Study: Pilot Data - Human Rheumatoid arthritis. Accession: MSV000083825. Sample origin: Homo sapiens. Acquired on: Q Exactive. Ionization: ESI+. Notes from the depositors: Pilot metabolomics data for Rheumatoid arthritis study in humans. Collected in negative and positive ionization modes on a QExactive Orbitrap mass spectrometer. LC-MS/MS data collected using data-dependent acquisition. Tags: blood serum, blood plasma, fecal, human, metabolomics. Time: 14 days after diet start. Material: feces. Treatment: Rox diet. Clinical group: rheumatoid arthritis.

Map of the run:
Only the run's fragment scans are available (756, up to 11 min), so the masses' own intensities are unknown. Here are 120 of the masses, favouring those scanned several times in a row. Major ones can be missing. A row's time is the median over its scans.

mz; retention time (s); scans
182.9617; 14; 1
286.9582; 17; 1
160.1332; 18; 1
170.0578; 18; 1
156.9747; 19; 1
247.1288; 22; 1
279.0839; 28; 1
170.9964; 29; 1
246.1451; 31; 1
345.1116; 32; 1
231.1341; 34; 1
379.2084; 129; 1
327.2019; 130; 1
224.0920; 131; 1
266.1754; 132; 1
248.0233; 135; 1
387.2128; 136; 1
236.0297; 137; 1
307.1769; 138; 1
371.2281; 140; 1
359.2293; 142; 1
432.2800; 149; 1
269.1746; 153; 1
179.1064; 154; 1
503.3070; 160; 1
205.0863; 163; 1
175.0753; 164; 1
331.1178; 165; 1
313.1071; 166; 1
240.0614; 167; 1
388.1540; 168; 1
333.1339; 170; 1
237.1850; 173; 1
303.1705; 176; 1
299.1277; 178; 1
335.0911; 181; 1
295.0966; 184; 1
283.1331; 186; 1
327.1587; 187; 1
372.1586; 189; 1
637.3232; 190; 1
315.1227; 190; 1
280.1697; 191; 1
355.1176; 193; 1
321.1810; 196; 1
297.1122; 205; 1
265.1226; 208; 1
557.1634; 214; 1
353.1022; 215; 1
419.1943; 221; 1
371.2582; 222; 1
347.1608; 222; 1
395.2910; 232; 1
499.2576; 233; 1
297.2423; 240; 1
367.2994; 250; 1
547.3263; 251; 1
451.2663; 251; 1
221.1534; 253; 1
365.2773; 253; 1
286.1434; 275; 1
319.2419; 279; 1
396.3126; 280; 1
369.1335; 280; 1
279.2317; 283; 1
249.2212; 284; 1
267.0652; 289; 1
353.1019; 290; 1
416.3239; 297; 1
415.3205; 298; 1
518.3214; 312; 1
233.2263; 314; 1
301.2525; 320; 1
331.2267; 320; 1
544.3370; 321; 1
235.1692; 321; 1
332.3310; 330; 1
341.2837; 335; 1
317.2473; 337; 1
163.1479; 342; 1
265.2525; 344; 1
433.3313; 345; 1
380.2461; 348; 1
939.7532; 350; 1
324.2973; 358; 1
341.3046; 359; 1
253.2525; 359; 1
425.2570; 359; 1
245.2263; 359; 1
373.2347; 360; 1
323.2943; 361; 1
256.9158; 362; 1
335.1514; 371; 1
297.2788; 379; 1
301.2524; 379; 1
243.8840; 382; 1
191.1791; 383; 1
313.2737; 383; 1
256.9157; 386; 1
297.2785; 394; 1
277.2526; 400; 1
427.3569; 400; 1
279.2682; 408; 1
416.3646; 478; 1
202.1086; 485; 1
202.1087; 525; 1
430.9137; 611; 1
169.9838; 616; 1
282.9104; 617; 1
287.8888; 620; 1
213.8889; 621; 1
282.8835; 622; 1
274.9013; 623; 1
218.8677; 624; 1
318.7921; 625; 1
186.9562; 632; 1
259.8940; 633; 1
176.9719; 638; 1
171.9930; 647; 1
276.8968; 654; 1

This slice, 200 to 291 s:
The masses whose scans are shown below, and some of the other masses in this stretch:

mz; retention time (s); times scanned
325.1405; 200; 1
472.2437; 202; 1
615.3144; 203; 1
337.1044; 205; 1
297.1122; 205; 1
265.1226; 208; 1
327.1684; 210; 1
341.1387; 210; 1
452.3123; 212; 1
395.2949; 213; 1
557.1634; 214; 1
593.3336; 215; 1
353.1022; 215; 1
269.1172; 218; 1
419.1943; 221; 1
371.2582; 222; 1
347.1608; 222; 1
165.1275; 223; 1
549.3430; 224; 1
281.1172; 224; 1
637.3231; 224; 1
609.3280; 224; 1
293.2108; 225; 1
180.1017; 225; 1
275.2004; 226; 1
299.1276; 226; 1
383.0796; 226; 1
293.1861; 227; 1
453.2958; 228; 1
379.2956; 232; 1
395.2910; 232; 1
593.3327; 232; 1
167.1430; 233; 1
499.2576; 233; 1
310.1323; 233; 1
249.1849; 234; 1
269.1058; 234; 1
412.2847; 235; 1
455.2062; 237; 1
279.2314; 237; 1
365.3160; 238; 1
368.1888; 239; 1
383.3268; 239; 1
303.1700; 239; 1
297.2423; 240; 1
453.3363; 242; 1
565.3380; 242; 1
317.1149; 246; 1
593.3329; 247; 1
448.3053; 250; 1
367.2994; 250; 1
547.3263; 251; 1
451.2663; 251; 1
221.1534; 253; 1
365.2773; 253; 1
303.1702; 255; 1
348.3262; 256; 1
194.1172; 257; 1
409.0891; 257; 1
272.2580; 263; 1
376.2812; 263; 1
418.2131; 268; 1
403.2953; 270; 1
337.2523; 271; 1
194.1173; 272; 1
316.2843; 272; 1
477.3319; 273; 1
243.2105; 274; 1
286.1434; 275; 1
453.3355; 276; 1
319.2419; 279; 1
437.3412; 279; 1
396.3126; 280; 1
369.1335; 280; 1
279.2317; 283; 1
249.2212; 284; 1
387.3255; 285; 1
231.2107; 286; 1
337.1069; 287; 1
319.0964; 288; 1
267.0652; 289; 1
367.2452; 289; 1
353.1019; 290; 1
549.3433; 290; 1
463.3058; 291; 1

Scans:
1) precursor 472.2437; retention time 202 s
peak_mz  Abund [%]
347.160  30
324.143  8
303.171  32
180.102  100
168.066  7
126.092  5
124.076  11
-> By mass alone: 168.066 C8H10NO3+, 124.076 C7H10NO+. Candidate ion formulas, none certain: C25H34N3O6+, score 0.30.

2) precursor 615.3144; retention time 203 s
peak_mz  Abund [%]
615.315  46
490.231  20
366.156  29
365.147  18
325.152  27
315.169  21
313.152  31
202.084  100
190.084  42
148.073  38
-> [M+Na]+ of C33H44N4O6; best candidate, uncertain: Urobilinogen, CCC1=C(C)C(Cc2[nH]c(Cc3[nH]c(CC4NC(=O)C(C)=C4CC)c(C)c3CCC(=O)O)c(CCC(=O)O)c2C)NC1=O. Confidence 0.64. Class: Tetrapyrroles and derivatives.
Peaks:
  148.073: C7H11NNaO+
  190.084: C9H13NNaO2+
  202.084: C10H13NNaO2+
  313.152: C16H22N2NaO3+
  315.169: C16H24N2NaO3+
  325.152: C17H22N2NaO3+
  365.147: C19H22N2NaO4+
  490.231: C26H33N3NaO5+
  615.315: C33H44N4NaO6+ (precursor)
Possible structures for C33H44N4O6 [M+Na]+ (probability):
  0.64 Urobilinogen, CCC1=C(C)C(Cc2[nH]c(Cc3[nH]c(CC4NC(=O)C(C)=C4CC)c(C)c3CCC(=O)O)c(CCC(=O)O)c2C)NC1=O
  0.04 CCC1=C(C)C(Cc2[nH]c(Cc3[nH]c(CC4NC(=O)C(CC)=C4C)c(C)c3CCC(=O)O)c(CCC(=O)O)c2C)NC1=O
  0.32 none of these

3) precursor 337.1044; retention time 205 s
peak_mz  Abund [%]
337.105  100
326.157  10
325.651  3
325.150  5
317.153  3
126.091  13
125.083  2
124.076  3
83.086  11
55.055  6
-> Composition C18H18NaO5+; not identified further. This ion alone may not settle the call.

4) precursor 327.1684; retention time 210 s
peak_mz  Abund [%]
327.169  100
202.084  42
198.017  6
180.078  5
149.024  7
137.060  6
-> C17H24N2NaO3+; most likely C17H24N2O3 as [M+Na]+. No structure assigned. Confidence 0.84.
Peaks:
  137.060: C8H9O2+
  149.024: C8H5O3+
  180.078: C11H11NNa+
  198.017: C9H5NNaO3+
  202.084: C10H13NNaO2+
  327.169: C17H24N2NaO3+ (precursor)

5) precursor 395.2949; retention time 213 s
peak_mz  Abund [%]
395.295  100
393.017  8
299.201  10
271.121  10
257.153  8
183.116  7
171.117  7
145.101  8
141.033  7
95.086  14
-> Ion formula probably C27H39O2+. Confidence 0.50.
Peaks:
  95.086: C7H11+
  145.101: C11H13+
  171.117: C13H15+
  257.153: C17H21O2+
  299.201: C20H27O2+
  395.295: C27H39O2+ (precursor)
Possible structures for C27H38O2 [M+H]+ (probability):
  0.22 C=C1C(=CC=C2CCCC3(C)C(C(C)C=CC=C(C)C)=CCC23)CC(O)CC1O
  0.08 C=C1C(=CC=C2CCCC3(C)C2CCC3C(C)C=CC=C2CC2)CC(O)CC1O
  0.03 CC(CC#CC(C)(C)O)C1=CCC2C3=CC=C4CC(O)CCC4(C)C3CCC12C
  0.67 none of these

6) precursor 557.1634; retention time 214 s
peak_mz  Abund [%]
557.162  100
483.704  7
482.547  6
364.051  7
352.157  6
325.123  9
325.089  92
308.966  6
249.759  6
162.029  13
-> Ion formula probably C26H30NaO12+. Confidence 0.50.
Peaks:
  162.029: C7H7NaO3+•
  325.089: C13H18NaO8+
  325.123: C23H17O2+
  557.162: C26H30NaO12+ (precursor)

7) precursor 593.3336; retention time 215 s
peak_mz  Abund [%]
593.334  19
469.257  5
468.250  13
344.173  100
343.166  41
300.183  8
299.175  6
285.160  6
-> C33H45N4O6+; most likely C33H44N4O6 as [M+H]+. No structure assigned. Confidence 0.72. Class: Tetrapyrroles and derivatives.
Peaks:
  285.160: C17H21N2O2+
  299.175: C18H23N2O2+
  343.166: C19H23N2O4+
  344.173: C19H24N2O4+•
  468.250: C26H34N3O5+
  593.334: C33H45N4O6+ (precursor)
Possible structures for C33H44N4O6 [M+H]+ (probability):
  0.16 CCC1=C(C)C(Cc2[nH]c(C=C3N=C(CC4NC(=O)C(C)C4CC)C(C)=C3CCC(=O)O)c(CCC(=O)O)c2C)NC1=O (in silico)
  0.84 none of these

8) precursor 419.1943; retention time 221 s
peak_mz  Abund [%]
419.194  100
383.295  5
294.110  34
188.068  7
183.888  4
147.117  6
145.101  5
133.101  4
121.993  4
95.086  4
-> Ion formula probably C23H28N2NaO4+. Confidence 0.50.
Peaks:
  95.086: C7H11+
  133.101: C10H13+
  145.101: C11H13+
  147.117: C11H15+
  188.068: C9H11NNaO2+
  294.110: C16H17NNaO3+
  419.194: C23H28N2NaO4+ (precursor)

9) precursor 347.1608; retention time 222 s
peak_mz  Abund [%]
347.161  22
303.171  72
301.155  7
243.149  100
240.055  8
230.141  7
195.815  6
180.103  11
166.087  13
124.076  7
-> C18H23N2O5+; most likely C18H22N2O5 as [M+H]+. No structure assigned. Confidence 0.74.
Peaks:
  124.076: C7H10NO+
  166.087: C9H12NO2+
  180.103: C10H14NO2+
  243.149: C15H19N2O+
  301.155: C17H21N2O3+
  303.171: C17H23N2O3+
  347.161: C18H23N2O5+ (precursor)

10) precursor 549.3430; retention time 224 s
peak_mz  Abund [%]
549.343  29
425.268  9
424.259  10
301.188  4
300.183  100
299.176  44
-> C32H45N4O4+; most likely C32H44N4O4 as [M+H]+. No structure assigned. Confidence 0.87. Class: Tetrapyrroles and derivatives. This scan alone may not settle the call.
Peaks:
  299.176: C18H23N2O2+
  300.183: C18H24N2O2+•
  424.259: C25H34N3O3+
  549.343: C32H45N4O4+ (precursor)

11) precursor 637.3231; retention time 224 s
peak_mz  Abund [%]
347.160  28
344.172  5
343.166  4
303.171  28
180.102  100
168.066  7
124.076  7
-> By mass alone: 168.066 C8H10NO3+, 124.076 C7H10NO+. Candidate ion formulas, none certain: C34H45N4O8+, score 0.09.

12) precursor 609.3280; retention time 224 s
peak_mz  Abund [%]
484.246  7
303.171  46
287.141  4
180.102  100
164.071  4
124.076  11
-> C33H45N4O7+; most likely C33H44N4O7 as [M+H]+. No structure assigned. Confidence 0.86. Class: Tetrapyrroles and derivatives.
Peaks:
  124.076: C7H10NO+
  164.071: C9H10NO2+
  180.102: C10H14NO2+
  303.171: C17H23N2O3+

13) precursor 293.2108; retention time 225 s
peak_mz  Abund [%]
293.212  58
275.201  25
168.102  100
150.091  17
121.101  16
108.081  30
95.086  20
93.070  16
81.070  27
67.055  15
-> Composition C18H29O3+; not identified further. Confidence 0.97.
Peaks:
  67.055: C5H7+
  81.070: C6H9+
  93.070: C7H9+
  95.086: C7H11+
  121.101: C9H13+
  275.201: C18H27O2+
  293.212: C18H29O3+ (precursor)

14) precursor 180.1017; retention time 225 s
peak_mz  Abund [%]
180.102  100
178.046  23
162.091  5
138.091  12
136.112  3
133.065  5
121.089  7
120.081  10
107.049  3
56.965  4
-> Composition C10H14NO2+; not identified further. Possibly formed in the source. Confidence 0.93.
Peaks:
  107.049: C7H7O+
  120.081: C8H10N+
  121.089: C8H11N+•
  133.065: C9H9O+
  136.112: C9H14N+
  138.091: C8H12NO+
  162.091: C10H12NO+
  180.102: C10H14NO2+ (precursor)

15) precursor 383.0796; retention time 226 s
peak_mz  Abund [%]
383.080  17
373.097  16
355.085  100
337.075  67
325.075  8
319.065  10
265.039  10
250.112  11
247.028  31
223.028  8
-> Neutral losses: CO to 355.085, CH2O2 to 337.075.

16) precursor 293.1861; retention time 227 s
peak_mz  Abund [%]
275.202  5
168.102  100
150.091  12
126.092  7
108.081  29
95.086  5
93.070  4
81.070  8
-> Composition C16H25N2O3+; not identified further. This scan alone may not settle the call. Confidence 0.96.
Peaks:
  81.070: C6H9+
  93.070: C7H9+
  95.086: C7H11+
  108.081: C7H10N+
  126.092: C7H12NO+
  150.091: C9H12NO+
  168.102: C9H14NO2+

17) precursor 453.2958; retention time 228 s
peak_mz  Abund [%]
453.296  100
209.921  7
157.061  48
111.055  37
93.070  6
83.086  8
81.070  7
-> By mass alone: 157.061 C6H9N2O3+, 111.055 C5H7N2O+, 93.070 C7H9+, 83.086 C6H11+, 81.070 C6H9+.

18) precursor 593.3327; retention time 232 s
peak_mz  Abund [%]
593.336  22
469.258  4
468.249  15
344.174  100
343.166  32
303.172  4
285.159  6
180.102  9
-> C33H45N4O6+; most likely C33H44N4O6 as [M+H]+. No structure assigned. Confidence 0.73. Class: Tetrapyrroles and derivatives.
Peaks:
  180.102: C10H14NO2+
  285.159: C17H21N2O2+
  343.166: C19H23N2O4+
  344.174: C19H24N2O4+•
  468.249: C26H34N3O5+
  593.336: C33H45N4O6+ (precursor)
Possible structures for C33H44N4O6 [M+H]+ (probability):
  0.16 CCC1=C(C)C(Cc2[nH]c(C=C3N=C(CC4NC(=O)C(C)C4CC)C(C)=C3CCC(=O)O)c(CCC(=O)O)c2C)NC1=O (in silico)
  0.84 none of these

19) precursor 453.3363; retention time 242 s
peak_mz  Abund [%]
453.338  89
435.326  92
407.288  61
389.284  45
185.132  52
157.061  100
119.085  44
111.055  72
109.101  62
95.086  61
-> Ion formula probably C30H45O3+. Confidence 0.77.
Peaks:
  95.086: C7H11+
  109.101: C8H13+
  119.085: C9H11+
  185.132: C14H17+
  389.284: C28H37O+
  435.326: C30H43O2+
  453.338: C30H45O3+ (precursor)

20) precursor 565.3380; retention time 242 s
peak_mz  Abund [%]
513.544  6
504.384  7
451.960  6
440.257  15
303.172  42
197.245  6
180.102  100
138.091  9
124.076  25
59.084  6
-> By mass alone: 138.091 C8H12NO+, 124.076 C7H10NO+.

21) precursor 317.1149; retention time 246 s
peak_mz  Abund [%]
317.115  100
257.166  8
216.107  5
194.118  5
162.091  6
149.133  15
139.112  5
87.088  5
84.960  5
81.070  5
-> Composition C19H18NaO3+; not identified further. This ion alone may not settle the call.

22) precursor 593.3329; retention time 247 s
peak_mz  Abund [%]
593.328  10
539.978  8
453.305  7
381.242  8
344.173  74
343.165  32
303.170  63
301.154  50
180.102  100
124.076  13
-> [M+H]+ of C33H44N4O6; best candidate, uncertain: Urobilinogen, CCC1=C(C)C(Cc2[nH]c(Cc3[nH]c(CC4NC(=O)C(C)=C4CC)c(C)c3CCC(=O)O)c(CCC(=O)O)c2C)NC1=O. Confidence 0.56. Class: Tetrapyrroles and derivatives.
Peaks:
  124.076: C7H10NO+
  180.102: C10H14NO2+
  301.154: C17H21N2O3+
  303.170: C17H23N2O3+
  343.165: C19H23N2O4+
  344.173: C19H24N2O4+•
  381.242: C25H33O3+
  593.328: C33H45N4O6+ (precursor)
Possible structures for C33H44N4O6 [M+H]+ (probability):
  0.56 Urobilinogen, CCC1=C(C)C(Cc2[nH]c(Cc3[nH]c(CC4NC(=O)C(C)=C4CC)c(C)c3CCC(=O)O)c(CCC(=O)O)c2C)NC1=O
  0.05 CCC=C(C)C(Cc1[nH]c(C=C2N=C(CC3NC(=O)C(C)=C3CC)C(C)=C2CCC(=O)O)c(CCC(=O)O)c1C)NC=O
  0.39 none of these

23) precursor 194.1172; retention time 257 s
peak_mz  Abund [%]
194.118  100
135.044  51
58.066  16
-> [M]+ of C11H16NO2; best candidate, uncertain: (4-carboxyphenyl)methyl-trimethylazanium, C[N+](C)(C)Cc1ccc(C(=O)O)cc1. Confidence 0.58.
Peaks:
  58.066: C3H8N+
  135.044: C8H7O2+
  194.118: C11H16NO2+ (precursor)
Possible structures for C11H16NO2 [M]+ (probability):
  0.58 (4-carboxyphenyl)methyl-trimethylazanium, C[N+](C)(C)Cc1ccc(C(=O)O)cc1
  0.06 (3-carboxyphenyl)methyl-trimethylazanium, C[N+](C)(C)Cc1cccc(C(=O)O)c1
  0.36 none of these

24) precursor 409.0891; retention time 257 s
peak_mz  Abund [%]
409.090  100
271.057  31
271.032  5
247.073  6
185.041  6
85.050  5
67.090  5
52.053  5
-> Ion formula probably C20H18NaO8+. Confidence 0.76.
Peaks:
  247.073: C15H12NaO2+
  271.057: C13H12NaO5+
  409.090: C20H18NaO8+ (precursor)

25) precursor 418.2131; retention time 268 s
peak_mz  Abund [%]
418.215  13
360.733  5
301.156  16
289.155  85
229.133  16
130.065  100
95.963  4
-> C25H28N3O3+; most likely C25H27N3O3 as [M+H]+. No structure assigned. Confidence 0.88.
Peaks:
  130.065: C9H8N+
  229.133: C14H17N2O+
  289.155: C16H21N2O3+
  418.215: C25H28N3O3+ (precursor)

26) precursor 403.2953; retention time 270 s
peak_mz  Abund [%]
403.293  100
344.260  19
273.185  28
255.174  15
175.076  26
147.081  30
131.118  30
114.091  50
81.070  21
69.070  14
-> Candidate ion formulas, none certain: C24H39N2O3+, score 0.71. If right, neutral C24H38N2O3, [M+H]+. If C24H39N2O3+: assigned product ions: 273.185 C18H25O2+, 255.174 C18H23O+, 175.076 C11H11O2+, 147.081 C10H11O+, 131.118 C6H15N2O+, 114.091 C6H12NO+, 81.070 C6H9+, 69.070 C5H9+.

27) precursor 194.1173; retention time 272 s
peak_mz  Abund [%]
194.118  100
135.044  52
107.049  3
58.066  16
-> [M]+ of C11H16NO2; best candidate, uncertain: (4-carboxyphenyl)methyl-trimethylazanium, C[N+](C)(C)Cc1ccc(C(=O)O)cc1. Confidence 0.58.
Peaks:
  58.066: C3H8N+
  107.049: C7H7O+
  135.044: C8H7O2+
  194.118: C11H16NO2+ (precursor)
Possible structures for C11H16NO2 [M]+ (probability):
  0.58 (4-carboxyphenyl)methyl-trimethylazanium, C[N+](C)(C)Cc1ccc(C(=O)O)cc1
  0.06 (3-carboxyphenyl)methyl-trimethylazanium, C[N+](C)(C)Cc1cccc(C(=O)O)c1
  0.36 none of these

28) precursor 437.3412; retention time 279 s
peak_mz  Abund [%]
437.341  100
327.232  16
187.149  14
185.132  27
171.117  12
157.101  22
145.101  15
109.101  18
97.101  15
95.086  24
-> Composition C30H45O2+; not identified further. Confidence 1.00.
Peaks:
  95.086: C7H11+
  97.101: C7H13+
  109.101: C8H13+
  145.101: C11H13+
  157.101: C12H13+
  171.117: C13H15+
  185.132: C14H17+
  187.149: C14H19+
  327.232: C22H31O2+
  437.341: C30H45O2+ (precursor)

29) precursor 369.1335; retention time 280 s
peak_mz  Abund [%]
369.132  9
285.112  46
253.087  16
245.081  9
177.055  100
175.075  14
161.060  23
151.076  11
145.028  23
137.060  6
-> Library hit: curcumin; C21H20O6; [M+H]+; COc1cc(C=CC(=O)CC(=O)C=Cc2ccc(O)c(OC)c2)ccc1O. Could also be COc1cc(C=CC(=O)C=C(O)C=Cc2ccc(O)c(OC)c2)ccc1O. Belongs to Phenylpropanoids and polyketides > Diarylheptanoids.
Peaks:
  137.060: C8H9O2+
  145.028: C9H5O2+
  151.076: C9H11O2+
  161.060: C10H9O2+
  175.075: C11H11O2+
  177.055: C10H9O3+
  245.081: C14H13O4+
  285.112: C17H17O4+
  369.132: C21H21O6+ (precursor)

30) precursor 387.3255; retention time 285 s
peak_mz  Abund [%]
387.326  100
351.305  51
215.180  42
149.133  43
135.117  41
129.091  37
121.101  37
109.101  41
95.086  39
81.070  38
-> Level 3: related to the [M+H-H2O]+ ion of 24(S)-hydroxycholesterol, CC(C)C(O)CCC(C)C1CCC2C3CC=C4CC(O)CCC4(C)C3CCC12C, with +O -CH2 (+1.9793 Da). That gives C26H43O2+. Treat the relationship as a lead only.
Peaks:
  81.070: C6H9+
  95.086: C7H11+
  109.101: C8H13+
  121.101: C9H13+
  129.091: C7H13O2+
  135.117: C10H15+
  149.133: C11H17+
  215.180: C16H23+
  387.326: C26H43O2+ (precursor)

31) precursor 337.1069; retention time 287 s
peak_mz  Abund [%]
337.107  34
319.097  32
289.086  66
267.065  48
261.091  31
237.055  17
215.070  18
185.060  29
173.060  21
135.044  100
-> [M+H-H2O]+, C20H18O6, c1cc2c(cc1C1OCC3C(c4ccc5c(c4)OCO5)OCC13)OCO2, Sesamin [level 2].
Peaks:
  135.044: C8H7O2+
  173.060: C11H9O2+
  185.060: C12H9O2+
  215.070: C13H11O3+
  237.055: C15H9O3+
  261.091: C18H13O2+
  267.065: C16H11O4+
  289.086: C19H13O3+
  319.097: C20H15O4+
  337.107: C20H17O5+ (precursor)

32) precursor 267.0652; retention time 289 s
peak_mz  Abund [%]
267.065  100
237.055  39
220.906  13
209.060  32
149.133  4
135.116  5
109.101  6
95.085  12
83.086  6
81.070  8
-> C16H11O4+; most likely C16H10O4 as [M+H]+. No structure assigned. Confidence 0.80.
Peaks:
  209.060: C14H9O2+
  237.055: C15H9O3+
  267.065: C16H11O4+ (precursor)

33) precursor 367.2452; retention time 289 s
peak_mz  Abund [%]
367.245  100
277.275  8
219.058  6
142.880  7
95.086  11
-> Ion formula probably C19H36NaO5+. This ion alone may not settle the call.

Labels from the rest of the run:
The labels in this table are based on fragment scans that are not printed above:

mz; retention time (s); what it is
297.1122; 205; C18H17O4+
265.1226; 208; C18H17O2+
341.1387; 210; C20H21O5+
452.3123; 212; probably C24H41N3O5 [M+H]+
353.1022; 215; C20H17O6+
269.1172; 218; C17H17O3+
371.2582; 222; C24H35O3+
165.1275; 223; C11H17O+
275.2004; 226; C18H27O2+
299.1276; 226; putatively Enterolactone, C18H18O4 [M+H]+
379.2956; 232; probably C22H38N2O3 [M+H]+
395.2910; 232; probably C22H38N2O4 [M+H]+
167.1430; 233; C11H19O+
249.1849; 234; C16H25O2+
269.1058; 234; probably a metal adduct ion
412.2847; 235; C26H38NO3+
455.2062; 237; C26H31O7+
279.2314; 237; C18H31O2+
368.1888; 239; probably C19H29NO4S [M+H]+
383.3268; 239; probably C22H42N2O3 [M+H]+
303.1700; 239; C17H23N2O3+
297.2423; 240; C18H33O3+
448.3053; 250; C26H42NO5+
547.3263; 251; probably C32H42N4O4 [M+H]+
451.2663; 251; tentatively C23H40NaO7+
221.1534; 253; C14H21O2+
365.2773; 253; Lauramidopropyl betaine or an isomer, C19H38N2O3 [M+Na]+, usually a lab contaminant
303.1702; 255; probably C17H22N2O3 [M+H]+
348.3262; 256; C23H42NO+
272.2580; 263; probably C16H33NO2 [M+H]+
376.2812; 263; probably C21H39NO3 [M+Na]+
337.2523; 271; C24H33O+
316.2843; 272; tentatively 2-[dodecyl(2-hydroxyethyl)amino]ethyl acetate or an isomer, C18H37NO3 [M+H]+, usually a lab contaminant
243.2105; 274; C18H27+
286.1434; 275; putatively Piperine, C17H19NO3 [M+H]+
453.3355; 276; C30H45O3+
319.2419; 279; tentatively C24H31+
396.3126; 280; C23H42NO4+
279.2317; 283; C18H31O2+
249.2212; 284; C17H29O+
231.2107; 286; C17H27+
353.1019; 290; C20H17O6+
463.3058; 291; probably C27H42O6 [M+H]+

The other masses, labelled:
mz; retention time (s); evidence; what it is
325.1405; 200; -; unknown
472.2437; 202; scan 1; unknown
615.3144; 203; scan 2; tentatively Urobilinogen, C33H44N4O6 [M+Na]+
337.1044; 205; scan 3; probably C18H18NaO5+
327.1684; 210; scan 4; probably C17H24N2O3 [M+Na]+
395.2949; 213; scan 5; tentatively C27H39O2+
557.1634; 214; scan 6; tentatively C26H30NaO12+
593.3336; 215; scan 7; probably C33H44N4O6 [M+H]+
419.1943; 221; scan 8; tentatively C23H28N2NaO4+
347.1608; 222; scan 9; probably C18H22N2O5 [M+H]+
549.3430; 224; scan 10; probably C32H44N4O4 [M+H]+
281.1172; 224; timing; probably [M+H-H2O]+ of the molecule that gives 299.1276 (putatively Enterolactone)
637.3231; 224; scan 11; unknown
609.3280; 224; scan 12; probably C33H44N4O7 [M+H]+
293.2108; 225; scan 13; C18H29O3+
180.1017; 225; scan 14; C10H14NO2+
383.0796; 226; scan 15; unknown
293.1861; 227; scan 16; probably C16H25N2O3+
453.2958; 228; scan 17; unknown
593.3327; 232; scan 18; probably C33H44N4O6 [M+H]+
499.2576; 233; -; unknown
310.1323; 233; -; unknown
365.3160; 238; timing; probably [M+H-H2O]+ of the molecule that gives 383.3268 (C22H42N2O3)
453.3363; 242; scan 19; tentatively C30H45O3+
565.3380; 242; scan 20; unknown
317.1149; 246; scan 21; probably C19H18NaO3+
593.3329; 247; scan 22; tentatively Urobilinogen, C33H44N4O6 [M+H]+
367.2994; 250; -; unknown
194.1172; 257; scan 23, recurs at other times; tentatively (4-carboxyphenyl)methyl-trimethylazanium, C11H16NO2 [M]+, usually a lab contaminant (perhaps background, or a peak's tail)
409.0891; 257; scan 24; tentatively C20H18NaO8+
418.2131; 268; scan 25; probably C25H27N3O3 [M+H]+
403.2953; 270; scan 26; unknown
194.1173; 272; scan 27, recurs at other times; tentatively (4-carboxyphenyl)methyl-trimethylazanium, C11H16NO2 [M]+, usually a lab contaminant (perhaps background, or a peak's tail)
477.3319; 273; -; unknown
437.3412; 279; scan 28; C30H45O2+
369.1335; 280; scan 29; putatively curcumin or an isomer, C21H20O6 [M+H]+
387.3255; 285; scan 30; C26H43O2+
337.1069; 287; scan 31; putatively Sesamin, C20H18O6 [M+H-H2O]+
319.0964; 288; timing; probably [M+H-2H2O]+ of the molecule that gives 337.1069 (putatively Sesamin)
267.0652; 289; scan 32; probably C16H10O4 [M+H]+
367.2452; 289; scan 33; tentatively C19H36NaO5+
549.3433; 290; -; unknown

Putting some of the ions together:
- At 226 s, 2 masses probably come from one molecule, putatively Enterolactone (C18H18O4): 299.1276 [M+H]+ and 281.1172 [M+H-H2O]+.
- At 239 s, 2 masses probably come from one molecule, C22H42N2O3: 383.3268 [M+H]+ and 365.3160 [M+H-H2O]+.
- At 287 s, 2 masses probably come from one molecule, putatively Sesamin (C20H18O6): 337.1069 [M+H-H2O]+ and 319.0964 [M+H-2H2O]+.